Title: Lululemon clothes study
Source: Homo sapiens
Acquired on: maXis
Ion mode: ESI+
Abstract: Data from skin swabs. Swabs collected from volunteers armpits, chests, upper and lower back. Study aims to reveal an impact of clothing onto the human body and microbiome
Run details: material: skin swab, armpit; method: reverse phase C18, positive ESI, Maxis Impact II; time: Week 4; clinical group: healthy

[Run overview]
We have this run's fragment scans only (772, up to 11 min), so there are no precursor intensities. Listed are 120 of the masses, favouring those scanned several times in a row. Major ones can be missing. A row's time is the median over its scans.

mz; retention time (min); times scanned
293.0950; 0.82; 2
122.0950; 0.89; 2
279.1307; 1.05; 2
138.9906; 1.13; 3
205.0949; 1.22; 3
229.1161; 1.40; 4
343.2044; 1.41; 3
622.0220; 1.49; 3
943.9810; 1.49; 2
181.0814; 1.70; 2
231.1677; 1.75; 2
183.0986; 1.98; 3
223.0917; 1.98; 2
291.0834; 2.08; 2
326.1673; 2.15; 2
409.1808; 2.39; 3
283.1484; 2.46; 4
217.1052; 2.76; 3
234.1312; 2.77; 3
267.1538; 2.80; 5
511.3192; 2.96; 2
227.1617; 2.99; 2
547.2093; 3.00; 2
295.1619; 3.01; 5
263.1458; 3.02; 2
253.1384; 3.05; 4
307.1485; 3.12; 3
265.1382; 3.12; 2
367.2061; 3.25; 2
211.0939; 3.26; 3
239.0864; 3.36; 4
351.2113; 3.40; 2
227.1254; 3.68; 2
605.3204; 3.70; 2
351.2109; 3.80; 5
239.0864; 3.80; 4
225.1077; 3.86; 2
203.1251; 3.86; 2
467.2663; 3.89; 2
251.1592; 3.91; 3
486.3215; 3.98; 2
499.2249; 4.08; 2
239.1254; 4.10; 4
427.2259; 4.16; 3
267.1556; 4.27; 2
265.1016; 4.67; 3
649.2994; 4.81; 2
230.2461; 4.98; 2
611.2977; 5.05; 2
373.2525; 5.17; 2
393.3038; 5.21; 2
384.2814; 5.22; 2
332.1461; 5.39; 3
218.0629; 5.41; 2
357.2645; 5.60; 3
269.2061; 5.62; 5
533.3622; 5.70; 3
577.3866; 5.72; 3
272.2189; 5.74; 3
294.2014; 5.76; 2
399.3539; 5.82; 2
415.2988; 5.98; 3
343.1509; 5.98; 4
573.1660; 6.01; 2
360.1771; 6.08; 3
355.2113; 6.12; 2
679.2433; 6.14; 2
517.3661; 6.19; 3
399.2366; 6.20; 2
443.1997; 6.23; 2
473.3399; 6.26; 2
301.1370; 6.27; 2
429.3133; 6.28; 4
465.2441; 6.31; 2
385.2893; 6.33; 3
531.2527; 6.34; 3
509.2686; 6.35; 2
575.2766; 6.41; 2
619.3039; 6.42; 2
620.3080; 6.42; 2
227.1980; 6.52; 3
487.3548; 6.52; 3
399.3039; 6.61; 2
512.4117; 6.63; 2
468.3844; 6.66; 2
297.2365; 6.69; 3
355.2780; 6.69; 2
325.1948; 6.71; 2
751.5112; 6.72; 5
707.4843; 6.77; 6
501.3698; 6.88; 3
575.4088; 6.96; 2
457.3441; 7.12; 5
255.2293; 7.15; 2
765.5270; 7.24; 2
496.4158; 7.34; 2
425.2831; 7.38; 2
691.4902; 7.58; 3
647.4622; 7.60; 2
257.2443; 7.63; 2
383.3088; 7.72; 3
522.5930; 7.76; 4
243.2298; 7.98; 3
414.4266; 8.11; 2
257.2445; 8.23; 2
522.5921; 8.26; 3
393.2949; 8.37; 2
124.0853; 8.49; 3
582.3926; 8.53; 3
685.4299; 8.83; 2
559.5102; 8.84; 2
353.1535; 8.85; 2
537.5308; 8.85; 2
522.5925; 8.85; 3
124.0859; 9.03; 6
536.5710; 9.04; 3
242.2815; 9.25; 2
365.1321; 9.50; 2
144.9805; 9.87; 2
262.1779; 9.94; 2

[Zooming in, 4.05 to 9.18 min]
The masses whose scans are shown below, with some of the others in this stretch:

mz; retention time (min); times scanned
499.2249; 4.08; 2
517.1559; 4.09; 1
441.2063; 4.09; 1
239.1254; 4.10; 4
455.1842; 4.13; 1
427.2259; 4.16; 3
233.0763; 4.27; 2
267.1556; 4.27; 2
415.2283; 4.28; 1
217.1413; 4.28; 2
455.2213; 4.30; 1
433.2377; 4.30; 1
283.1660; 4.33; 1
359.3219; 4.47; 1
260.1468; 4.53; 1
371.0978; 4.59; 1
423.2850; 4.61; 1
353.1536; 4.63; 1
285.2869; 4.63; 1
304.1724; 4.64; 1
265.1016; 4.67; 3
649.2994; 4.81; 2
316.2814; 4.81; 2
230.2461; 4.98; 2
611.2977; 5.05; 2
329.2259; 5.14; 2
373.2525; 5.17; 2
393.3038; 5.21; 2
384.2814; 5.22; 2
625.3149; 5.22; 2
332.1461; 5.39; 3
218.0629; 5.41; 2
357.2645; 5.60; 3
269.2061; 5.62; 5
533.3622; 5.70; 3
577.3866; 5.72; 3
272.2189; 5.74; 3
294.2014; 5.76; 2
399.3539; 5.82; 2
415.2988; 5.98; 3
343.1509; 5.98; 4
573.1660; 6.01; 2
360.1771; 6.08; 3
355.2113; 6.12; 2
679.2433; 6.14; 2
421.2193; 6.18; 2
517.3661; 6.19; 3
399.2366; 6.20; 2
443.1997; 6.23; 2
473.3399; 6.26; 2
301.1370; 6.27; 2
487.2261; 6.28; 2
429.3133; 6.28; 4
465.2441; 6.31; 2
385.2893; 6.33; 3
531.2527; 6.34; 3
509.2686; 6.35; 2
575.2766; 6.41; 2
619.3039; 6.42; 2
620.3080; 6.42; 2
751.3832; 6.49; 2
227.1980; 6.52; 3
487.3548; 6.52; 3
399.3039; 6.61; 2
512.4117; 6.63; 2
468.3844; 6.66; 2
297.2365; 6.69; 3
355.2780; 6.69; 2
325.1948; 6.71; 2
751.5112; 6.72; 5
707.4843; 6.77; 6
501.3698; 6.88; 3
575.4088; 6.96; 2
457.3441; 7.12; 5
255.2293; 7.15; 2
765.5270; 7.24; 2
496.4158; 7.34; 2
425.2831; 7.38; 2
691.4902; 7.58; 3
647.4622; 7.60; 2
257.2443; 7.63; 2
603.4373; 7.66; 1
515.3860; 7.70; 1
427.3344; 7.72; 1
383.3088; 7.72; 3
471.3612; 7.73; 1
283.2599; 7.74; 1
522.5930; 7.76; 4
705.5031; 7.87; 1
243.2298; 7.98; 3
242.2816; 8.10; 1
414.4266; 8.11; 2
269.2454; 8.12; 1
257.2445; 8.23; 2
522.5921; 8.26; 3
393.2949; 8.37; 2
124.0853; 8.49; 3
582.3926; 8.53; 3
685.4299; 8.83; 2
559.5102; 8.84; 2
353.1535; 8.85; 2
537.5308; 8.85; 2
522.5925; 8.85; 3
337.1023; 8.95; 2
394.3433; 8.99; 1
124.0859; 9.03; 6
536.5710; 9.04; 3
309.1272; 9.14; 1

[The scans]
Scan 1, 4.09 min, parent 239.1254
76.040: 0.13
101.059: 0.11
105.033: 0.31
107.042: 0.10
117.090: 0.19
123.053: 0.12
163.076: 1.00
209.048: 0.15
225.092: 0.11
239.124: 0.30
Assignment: Ion C13H19O4+, likely [M+H]+ of C13H18O4; structure open. This scan alone may not settle the call.
Fragment ions: m/z 101.059 C5H9O2+; m/z 105.033 C7H5O+; m/z 117.090 C6H13O2+; m/z 163.076 C10H11O2+

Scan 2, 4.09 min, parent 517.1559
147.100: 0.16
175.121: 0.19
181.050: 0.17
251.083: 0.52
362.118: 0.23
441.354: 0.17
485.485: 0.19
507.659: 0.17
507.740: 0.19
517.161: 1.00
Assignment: No formula scored well. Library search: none.

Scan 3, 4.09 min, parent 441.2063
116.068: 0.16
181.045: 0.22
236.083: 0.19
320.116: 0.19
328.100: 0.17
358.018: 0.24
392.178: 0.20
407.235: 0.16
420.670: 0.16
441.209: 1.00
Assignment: Ion formula probably C20H34NaO9+. Another ion of the same compound would help confirm this.

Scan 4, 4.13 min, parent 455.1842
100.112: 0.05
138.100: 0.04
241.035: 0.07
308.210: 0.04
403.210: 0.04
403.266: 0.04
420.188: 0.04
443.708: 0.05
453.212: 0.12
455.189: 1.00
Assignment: Ion formula probably C20H32NaO10+. Another ion of the same compound would help confirm this.

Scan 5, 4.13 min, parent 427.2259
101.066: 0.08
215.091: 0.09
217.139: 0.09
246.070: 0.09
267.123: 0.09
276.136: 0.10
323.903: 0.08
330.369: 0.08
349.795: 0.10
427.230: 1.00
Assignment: Ion formula probably C20H36NaO8+. Another ion of the same compound would help confirm this.

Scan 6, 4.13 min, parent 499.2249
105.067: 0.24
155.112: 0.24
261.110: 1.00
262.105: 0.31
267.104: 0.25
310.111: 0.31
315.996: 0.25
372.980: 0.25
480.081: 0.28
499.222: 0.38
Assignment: Appears at about the same time as scan 1, and the two masses fit one molecule, C13H18O4, as [M+H]+ there and [2M+Na]+ here. The ion is then C26H36NaO8+.
Fragment ions: m/z 267.104 C17H15O3+

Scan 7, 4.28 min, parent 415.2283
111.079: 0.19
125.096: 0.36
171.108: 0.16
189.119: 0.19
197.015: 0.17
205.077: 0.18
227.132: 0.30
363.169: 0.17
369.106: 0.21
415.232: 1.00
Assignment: Ion formula probably C21H35O8+. This scan alone may not settle the call.

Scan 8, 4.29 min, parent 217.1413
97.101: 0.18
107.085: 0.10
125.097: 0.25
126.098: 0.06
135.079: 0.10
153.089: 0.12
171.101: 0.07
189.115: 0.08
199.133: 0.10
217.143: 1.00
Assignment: [M+H]+ of C11H20O4; best candidate, uncertain: azelaic acid monoethyl ester, CCOC(=O)CCCCCCCC(=O)O.
Fragment ions: m/z 97.101 C7H13+; m/z 107.085 C8H11+; m/z 125.097 C8H13O+; m/z 135.079 C9H11O+; m/z 153.089 C9H13O2+; m/z 171.101 C9H15O3+; m/z 199.133 C11H19O3+; m/z 217.143 precursor
Chance of each structure for C11H20O4 [M+H]+: azelaic acid monoethyl ester, CCOC(=O)CCCCCCCC(=O)O, p=0.51; Undecanedioic acid, O=C(O)CCCCCCCCCC(=O)O, p=0.03; something else, p=0.46

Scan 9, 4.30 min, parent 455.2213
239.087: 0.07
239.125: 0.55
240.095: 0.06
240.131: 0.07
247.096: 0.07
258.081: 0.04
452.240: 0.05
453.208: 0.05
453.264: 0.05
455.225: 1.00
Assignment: Ion formula probably C21H36NaO9+.

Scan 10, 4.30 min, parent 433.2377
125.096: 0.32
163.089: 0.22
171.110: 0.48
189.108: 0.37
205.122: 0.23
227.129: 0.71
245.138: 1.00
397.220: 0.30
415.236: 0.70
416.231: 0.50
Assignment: The ion is C21H37O9+. This scan alone may not settle the call. Some main peaks are unassigned, so the spectrum may be mixed.

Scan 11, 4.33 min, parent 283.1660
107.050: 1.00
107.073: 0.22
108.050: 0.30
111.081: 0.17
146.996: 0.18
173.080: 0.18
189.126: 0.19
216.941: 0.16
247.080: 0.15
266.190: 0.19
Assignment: Ion formula probably C19H23O2+. This scan alone may not settle the call.

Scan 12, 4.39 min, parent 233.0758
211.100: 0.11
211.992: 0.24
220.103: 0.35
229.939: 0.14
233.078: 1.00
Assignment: Ion formula probably C11H14NaO4+. This scan alone may not settle the call.

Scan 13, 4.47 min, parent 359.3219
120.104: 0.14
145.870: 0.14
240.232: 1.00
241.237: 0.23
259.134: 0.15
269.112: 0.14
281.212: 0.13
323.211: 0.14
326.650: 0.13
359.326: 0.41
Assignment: Ion formula probably C20H43N2O3+. This scan alone may not settle the call.

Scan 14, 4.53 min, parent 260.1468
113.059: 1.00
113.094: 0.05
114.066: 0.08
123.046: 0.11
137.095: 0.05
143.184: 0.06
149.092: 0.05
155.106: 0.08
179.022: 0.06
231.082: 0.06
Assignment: Ion formula probably C12H22NO5+. This scan alone may not settle the call.
Fragment ions: m/z 113.059 C6H9O2+; m/z 123.046 C7H7O2+; m/z 137.095 C9H13O+; m/z 155.106 C9H15O2+

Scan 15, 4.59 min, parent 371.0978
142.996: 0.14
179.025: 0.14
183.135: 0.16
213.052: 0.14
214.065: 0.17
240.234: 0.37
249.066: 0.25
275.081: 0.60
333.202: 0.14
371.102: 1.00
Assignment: Low-mass fragments fit 142.996 C5H3O5+. No formula scored well. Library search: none.

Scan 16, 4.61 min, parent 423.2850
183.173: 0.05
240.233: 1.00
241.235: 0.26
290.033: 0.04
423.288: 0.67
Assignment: [M+H]+ of C20H42N2O5S; probably CCCCCCCCCCCC(=O)NCCC[N+](C)(C)CC(O)CS(=O)(=O)[O-] or a near isomer.
Fragment ions: m/z 183.173 C12H23O+; m/z 240.233 C15H30NO+; m/z 423.288 precursor

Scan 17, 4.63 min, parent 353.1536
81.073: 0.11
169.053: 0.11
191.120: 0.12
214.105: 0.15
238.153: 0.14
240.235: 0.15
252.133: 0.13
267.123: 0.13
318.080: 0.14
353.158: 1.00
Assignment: Ion formula probably C16H26NaO7+. Another ion of the same compound would help confirm this.

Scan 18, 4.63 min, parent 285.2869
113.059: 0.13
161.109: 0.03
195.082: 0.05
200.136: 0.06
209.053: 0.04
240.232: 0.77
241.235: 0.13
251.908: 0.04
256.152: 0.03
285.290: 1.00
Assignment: Ion C17H37N2O+, likely [M+H]+ of C17H36N2O; structure open. This scan alone may not settle the call.
Fragment ions: m/z 240.232 C15H30NO+; m/z 285.290 precursor

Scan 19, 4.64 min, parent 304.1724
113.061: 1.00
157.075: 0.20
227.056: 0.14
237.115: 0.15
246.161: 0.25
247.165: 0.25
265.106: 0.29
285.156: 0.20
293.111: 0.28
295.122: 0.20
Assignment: Ion formula probably C14H26NO6+. This scan alone may not settle the call. Some main peaks are unassigned, so the spectrum may be mixed.

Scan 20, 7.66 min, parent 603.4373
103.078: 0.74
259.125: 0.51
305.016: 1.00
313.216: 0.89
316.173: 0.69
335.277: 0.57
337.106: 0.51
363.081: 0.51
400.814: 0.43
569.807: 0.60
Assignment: Ion formula probably C31H64NaO9+. Another ion of the same compound would help confirm this.

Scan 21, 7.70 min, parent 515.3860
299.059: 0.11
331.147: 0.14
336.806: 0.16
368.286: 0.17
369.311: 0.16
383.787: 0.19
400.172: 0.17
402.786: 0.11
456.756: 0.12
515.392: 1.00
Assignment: Ion formula probably C27H56NaO7+. Another ion of the same compound would help confirm this.

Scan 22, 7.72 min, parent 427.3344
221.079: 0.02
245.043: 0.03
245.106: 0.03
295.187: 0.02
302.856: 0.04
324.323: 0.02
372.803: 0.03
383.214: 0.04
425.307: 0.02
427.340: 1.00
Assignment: Ion formula probably C23H48NaO5+. Another ion of the same compound would help confirm this.

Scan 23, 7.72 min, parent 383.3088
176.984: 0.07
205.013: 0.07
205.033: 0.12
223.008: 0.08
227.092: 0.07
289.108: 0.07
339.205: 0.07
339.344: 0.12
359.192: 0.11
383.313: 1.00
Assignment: Ion formula probably C21H44NaO4+. Another ion of the same compound would help confirm this.

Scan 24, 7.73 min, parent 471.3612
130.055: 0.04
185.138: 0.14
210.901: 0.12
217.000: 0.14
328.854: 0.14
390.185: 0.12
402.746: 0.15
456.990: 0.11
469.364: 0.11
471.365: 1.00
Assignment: Ion formula probably C25H52NaO6+. Another ion of the same compound would help confirm this. Some main peaks are unassigned, so the spectrum may be mixed.

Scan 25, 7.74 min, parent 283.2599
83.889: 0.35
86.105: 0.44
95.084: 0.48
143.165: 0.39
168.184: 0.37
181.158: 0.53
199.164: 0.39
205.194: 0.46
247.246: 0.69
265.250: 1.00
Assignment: The ion is C18H35O2+. This scan alone may not settle the call. Some main peaks are unassigned, so the spectrum may be mixed.

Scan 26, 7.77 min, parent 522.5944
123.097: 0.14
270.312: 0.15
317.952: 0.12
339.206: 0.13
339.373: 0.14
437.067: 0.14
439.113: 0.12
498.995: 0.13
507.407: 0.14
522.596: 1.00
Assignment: Ion formula probably C36H76N+. This scan alone may not settle the call. Some main peaks are unassigned, so the spectrum may be mixed.

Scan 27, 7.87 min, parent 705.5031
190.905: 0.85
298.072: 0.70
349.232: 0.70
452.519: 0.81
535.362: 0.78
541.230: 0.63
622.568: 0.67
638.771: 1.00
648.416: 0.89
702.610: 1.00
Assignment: Ion formula probably C36H74NaO11+. Another ion of the same compound would help confirm this.

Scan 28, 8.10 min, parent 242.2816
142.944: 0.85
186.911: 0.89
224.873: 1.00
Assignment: Ion formula probably C16H36N+. This scan alone may not settle the call.

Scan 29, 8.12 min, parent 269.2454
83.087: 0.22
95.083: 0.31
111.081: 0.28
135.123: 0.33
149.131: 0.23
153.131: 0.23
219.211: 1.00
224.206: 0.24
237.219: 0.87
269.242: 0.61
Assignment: Mass differences fit CH4O to 237.219. Low-mass fragments fit 83.087 C6H11+. No formula scored well. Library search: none.

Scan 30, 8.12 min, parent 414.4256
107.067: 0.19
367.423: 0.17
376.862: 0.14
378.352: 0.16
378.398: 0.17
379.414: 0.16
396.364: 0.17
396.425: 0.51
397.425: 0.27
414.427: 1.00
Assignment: Ion formula probably C26H56NO2+. This scan alone may not settle the call.

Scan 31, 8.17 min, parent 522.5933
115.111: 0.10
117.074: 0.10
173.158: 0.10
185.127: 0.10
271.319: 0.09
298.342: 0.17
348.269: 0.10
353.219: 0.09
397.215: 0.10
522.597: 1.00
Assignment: Ion formula probably C36H76N+. This scan alone may not settle the call.

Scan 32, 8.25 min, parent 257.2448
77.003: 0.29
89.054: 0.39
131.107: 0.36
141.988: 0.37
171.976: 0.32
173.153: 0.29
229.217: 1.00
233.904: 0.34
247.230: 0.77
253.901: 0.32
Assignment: Ion formula probably C16H33O2+. This scan alone may not settle the call.

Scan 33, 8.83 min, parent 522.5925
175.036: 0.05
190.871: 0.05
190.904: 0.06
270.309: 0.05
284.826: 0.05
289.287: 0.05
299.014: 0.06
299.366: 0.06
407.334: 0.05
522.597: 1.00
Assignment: Ion formula probably C36H76N+. This scan alone may not settle the call.

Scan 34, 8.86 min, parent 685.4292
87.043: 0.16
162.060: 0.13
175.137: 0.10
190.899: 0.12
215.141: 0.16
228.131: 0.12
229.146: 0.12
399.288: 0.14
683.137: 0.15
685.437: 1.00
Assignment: Ion formula probably C42H63NaO4P+. Another ion of the same compound would help confirm this.

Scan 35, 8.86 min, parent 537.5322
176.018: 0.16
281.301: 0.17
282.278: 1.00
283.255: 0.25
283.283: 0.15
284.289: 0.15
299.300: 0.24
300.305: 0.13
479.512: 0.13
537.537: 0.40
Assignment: Ion formula probably C34H69N2O2+.

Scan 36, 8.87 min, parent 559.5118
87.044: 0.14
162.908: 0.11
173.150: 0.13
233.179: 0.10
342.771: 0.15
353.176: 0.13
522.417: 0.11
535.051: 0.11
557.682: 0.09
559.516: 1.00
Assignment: Ion formula probably C34H68N2NaO2+. Another ion of the same compound would help confirm this.

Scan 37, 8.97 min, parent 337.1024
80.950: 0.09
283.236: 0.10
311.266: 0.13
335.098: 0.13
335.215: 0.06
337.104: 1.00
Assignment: Ion formula probably C18H18NaO5+. Another ion of the same compound would help confirm this.

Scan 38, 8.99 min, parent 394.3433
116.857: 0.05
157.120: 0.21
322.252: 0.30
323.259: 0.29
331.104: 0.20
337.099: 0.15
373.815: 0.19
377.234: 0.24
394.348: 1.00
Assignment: Ion formula probably C28H44N+. This scan alone may not settle the call.

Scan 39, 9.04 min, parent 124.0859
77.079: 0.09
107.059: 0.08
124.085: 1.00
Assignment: The ion is C6H10N3+. This scan alone may not settle the call.

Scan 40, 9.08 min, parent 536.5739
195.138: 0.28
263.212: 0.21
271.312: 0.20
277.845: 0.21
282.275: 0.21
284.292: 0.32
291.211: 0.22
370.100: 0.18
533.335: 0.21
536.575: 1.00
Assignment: Ion formula probably C36H74NO+. This scan alone may not settle the call. Some main peaks are unassigned, so the spectrum may be mixed.

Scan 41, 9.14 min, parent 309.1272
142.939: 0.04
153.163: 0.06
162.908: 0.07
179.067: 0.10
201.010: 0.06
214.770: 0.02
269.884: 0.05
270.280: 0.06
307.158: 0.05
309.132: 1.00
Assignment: Ion formula probably C14H22NaO6+. Another ion of the same compound would help confirm this.

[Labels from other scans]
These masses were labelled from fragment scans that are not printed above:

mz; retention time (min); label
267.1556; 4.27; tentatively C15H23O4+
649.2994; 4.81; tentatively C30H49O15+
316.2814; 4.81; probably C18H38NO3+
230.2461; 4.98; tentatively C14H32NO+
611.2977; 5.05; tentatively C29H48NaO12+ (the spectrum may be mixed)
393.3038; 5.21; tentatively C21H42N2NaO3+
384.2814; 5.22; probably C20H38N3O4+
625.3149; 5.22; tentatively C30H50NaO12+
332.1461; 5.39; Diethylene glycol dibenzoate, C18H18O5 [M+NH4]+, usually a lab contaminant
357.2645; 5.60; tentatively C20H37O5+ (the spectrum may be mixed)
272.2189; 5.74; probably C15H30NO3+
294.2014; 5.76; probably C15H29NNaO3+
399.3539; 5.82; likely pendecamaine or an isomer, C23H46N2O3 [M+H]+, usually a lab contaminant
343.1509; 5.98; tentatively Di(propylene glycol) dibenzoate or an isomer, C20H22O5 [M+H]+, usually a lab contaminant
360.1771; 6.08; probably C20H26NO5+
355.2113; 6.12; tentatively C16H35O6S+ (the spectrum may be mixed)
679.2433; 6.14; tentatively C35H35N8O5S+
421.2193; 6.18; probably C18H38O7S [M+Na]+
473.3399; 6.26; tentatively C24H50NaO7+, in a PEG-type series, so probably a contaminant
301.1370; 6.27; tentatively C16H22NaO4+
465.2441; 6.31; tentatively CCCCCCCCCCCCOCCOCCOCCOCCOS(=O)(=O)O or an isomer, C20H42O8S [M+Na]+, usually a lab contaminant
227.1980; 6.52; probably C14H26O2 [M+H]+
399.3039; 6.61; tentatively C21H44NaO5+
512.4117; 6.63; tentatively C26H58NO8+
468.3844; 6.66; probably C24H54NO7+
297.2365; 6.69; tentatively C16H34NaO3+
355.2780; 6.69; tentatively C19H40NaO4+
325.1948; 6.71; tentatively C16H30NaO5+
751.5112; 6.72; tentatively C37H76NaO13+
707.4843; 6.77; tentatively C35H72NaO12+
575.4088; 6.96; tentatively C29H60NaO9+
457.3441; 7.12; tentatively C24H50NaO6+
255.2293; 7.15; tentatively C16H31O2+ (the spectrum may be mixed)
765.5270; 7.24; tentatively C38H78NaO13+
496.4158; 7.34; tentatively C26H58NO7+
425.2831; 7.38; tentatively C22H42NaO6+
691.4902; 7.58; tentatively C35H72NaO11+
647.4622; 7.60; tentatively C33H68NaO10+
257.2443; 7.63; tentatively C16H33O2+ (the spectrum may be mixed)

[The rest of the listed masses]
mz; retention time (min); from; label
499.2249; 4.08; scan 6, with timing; probably [2M+Na]+ of the molecule that gives 239.1254 (C13H18O4)
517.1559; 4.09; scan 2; unlabelled
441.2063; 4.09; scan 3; tentatively C20H34NaO9+
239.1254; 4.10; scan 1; probably C13H18O4 [M+H]+
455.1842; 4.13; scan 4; tentatively C20H32NaO10+
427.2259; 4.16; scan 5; tentatively C20H36NaO8+
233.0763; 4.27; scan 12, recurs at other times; tentatively C11H14NaO4+ (perhaps background, or a peak's tail)
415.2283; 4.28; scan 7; tentatively C21H35O8+
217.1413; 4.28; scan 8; tentatively azelaic acid monoethyl ester, C11H20O4 [M+H]+
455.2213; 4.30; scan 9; tentatively C21H36NaO9+
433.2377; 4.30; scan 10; probably C21H37O9+ (the spectrum may be mixed)
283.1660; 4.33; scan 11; tentatively C19H23O2+
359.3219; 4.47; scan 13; tentatively C20H43N2O3+
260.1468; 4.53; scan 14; tentatively C12H22NO5+
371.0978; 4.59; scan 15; unlabelled
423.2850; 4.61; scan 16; likely CCCCCCCCCCCC(=O)NCCC[N+](C)(C)CC(O)CS(=O)(=O)[O-] or an isomer, C20H42N2O5S [M+H]+, usually a lab contaminant
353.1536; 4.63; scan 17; tentatively C16H26NaO7+
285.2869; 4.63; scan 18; probably C17H36N2O [M+H]+
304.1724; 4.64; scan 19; tentatively C14H26NO6+ (the spectrum may be mixed)
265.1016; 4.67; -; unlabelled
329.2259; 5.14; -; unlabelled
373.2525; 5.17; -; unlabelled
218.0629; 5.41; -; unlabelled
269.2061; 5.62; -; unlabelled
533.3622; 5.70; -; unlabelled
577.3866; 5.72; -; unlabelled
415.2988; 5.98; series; probably a PEG-type polymer or detergent, one of a series 44.026 Da apart in neutral mass
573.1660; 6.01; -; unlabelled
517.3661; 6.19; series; probably a PEG-type polymer or detergent, one of a series 44.026 Da apart in neutral mass
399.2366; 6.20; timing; probably [M+H]+ of the molecule that gives 421.2193 (C18H38O7S)
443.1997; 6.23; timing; probably [M+2Na-H]+ of the molecule that gives 421.2193 (C18H38O7S)
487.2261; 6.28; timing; probably [M+2Na-H]+ of the molecule that gives 465.2441 (tentatively CCCCCCCCCCCCOCCOCCOCCOCCOS(=O)(=O)O or an isomer), usually a lab contaminant
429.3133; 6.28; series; probably a PEG-type polymer or detergent, one of a series 44.026 Da apart in neutral mass
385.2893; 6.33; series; probably a PEG-type polymer or detergent, one of a series 44.026 Da apart in neutral mass
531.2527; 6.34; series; probably a PEG-type polymer or detergent, one of a series 44.026 Da apart in neutral mass
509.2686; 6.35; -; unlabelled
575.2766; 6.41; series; probably a PEG-type polymer or detergent, one of a series 44.026 Da apart in neutral mass
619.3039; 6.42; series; probably a PEG-type polymer or detergent, one of a series 44.026 Da apart in neutral mass
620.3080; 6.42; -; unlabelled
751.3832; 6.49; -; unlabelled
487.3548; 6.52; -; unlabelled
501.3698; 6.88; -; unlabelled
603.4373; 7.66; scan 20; tentatively C31H64NaO9+
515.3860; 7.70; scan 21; tentatively C27H56NaO7+
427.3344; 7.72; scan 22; tentatively C23H48NaO5+
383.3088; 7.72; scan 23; tentatively C21H44NaO4+
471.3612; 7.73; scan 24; tentatively C25H52NaO6+ (the spectrum may be mixed)
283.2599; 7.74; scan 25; probably C18H35O2+ (the spectrum may be mixed)
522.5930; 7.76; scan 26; tentatively C36H76N+ (the spectrum may be mixed)
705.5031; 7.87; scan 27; tentatively C36H74NaO11+
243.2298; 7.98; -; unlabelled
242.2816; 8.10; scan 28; tentatively C16H36N+
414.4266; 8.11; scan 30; tentatively C26H56NO2+
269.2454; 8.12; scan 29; unlabelled
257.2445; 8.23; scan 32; tentatively C16H33O2+
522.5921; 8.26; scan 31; tentatively C36H76N+
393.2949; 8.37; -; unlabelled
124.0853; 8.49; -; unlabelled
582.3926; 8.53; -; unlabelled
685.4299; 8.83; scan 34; tentatively C42H63NaO4P+
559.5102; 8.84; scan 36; tentatively C34H68N2NaO2+
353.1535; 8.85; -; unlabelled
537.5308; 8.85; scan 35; tentatively C34H69N2O2+
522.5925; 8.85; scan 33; tentatively C36H76N+
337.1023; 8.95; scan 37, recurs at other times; tentatively C18H18NaO5+ (perhaps background, or a peak's tail)
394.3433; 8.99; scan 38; tentatively C28H44N+
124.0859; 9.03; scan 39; probably C6H10N3+
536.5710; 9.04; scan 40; tentatively C36H74NO+ (the spectrum may be mixed)
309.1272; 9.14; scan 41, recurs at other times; tentatively C14H22NaO6+ (perhaps background, or a peak's tail)

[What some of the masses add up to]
- At 4.10 min, 2 masses probably come from one molecule, C13H18O4: 239.1254 [M+H]+ and 499.2249 [2M+Na]+.
- At 6.18 min, 3 masses probably come from one molecule, C18H38O7S: 421.2193 [M+Na]+, 399.2366 [M+H]+ and 443.1997 [M+2Na-H]+.
- At 6.31 min, 2 masses probably come from one molecule, tentatively CCCCCCCCCCCCOCCOCCOCCOCCOS(=O)(=O)O or an isomer (C20H42O8S), usually a lab contaminant: 465.2441 [M+Na]+ and 487.2261 [M+2Na-H]+.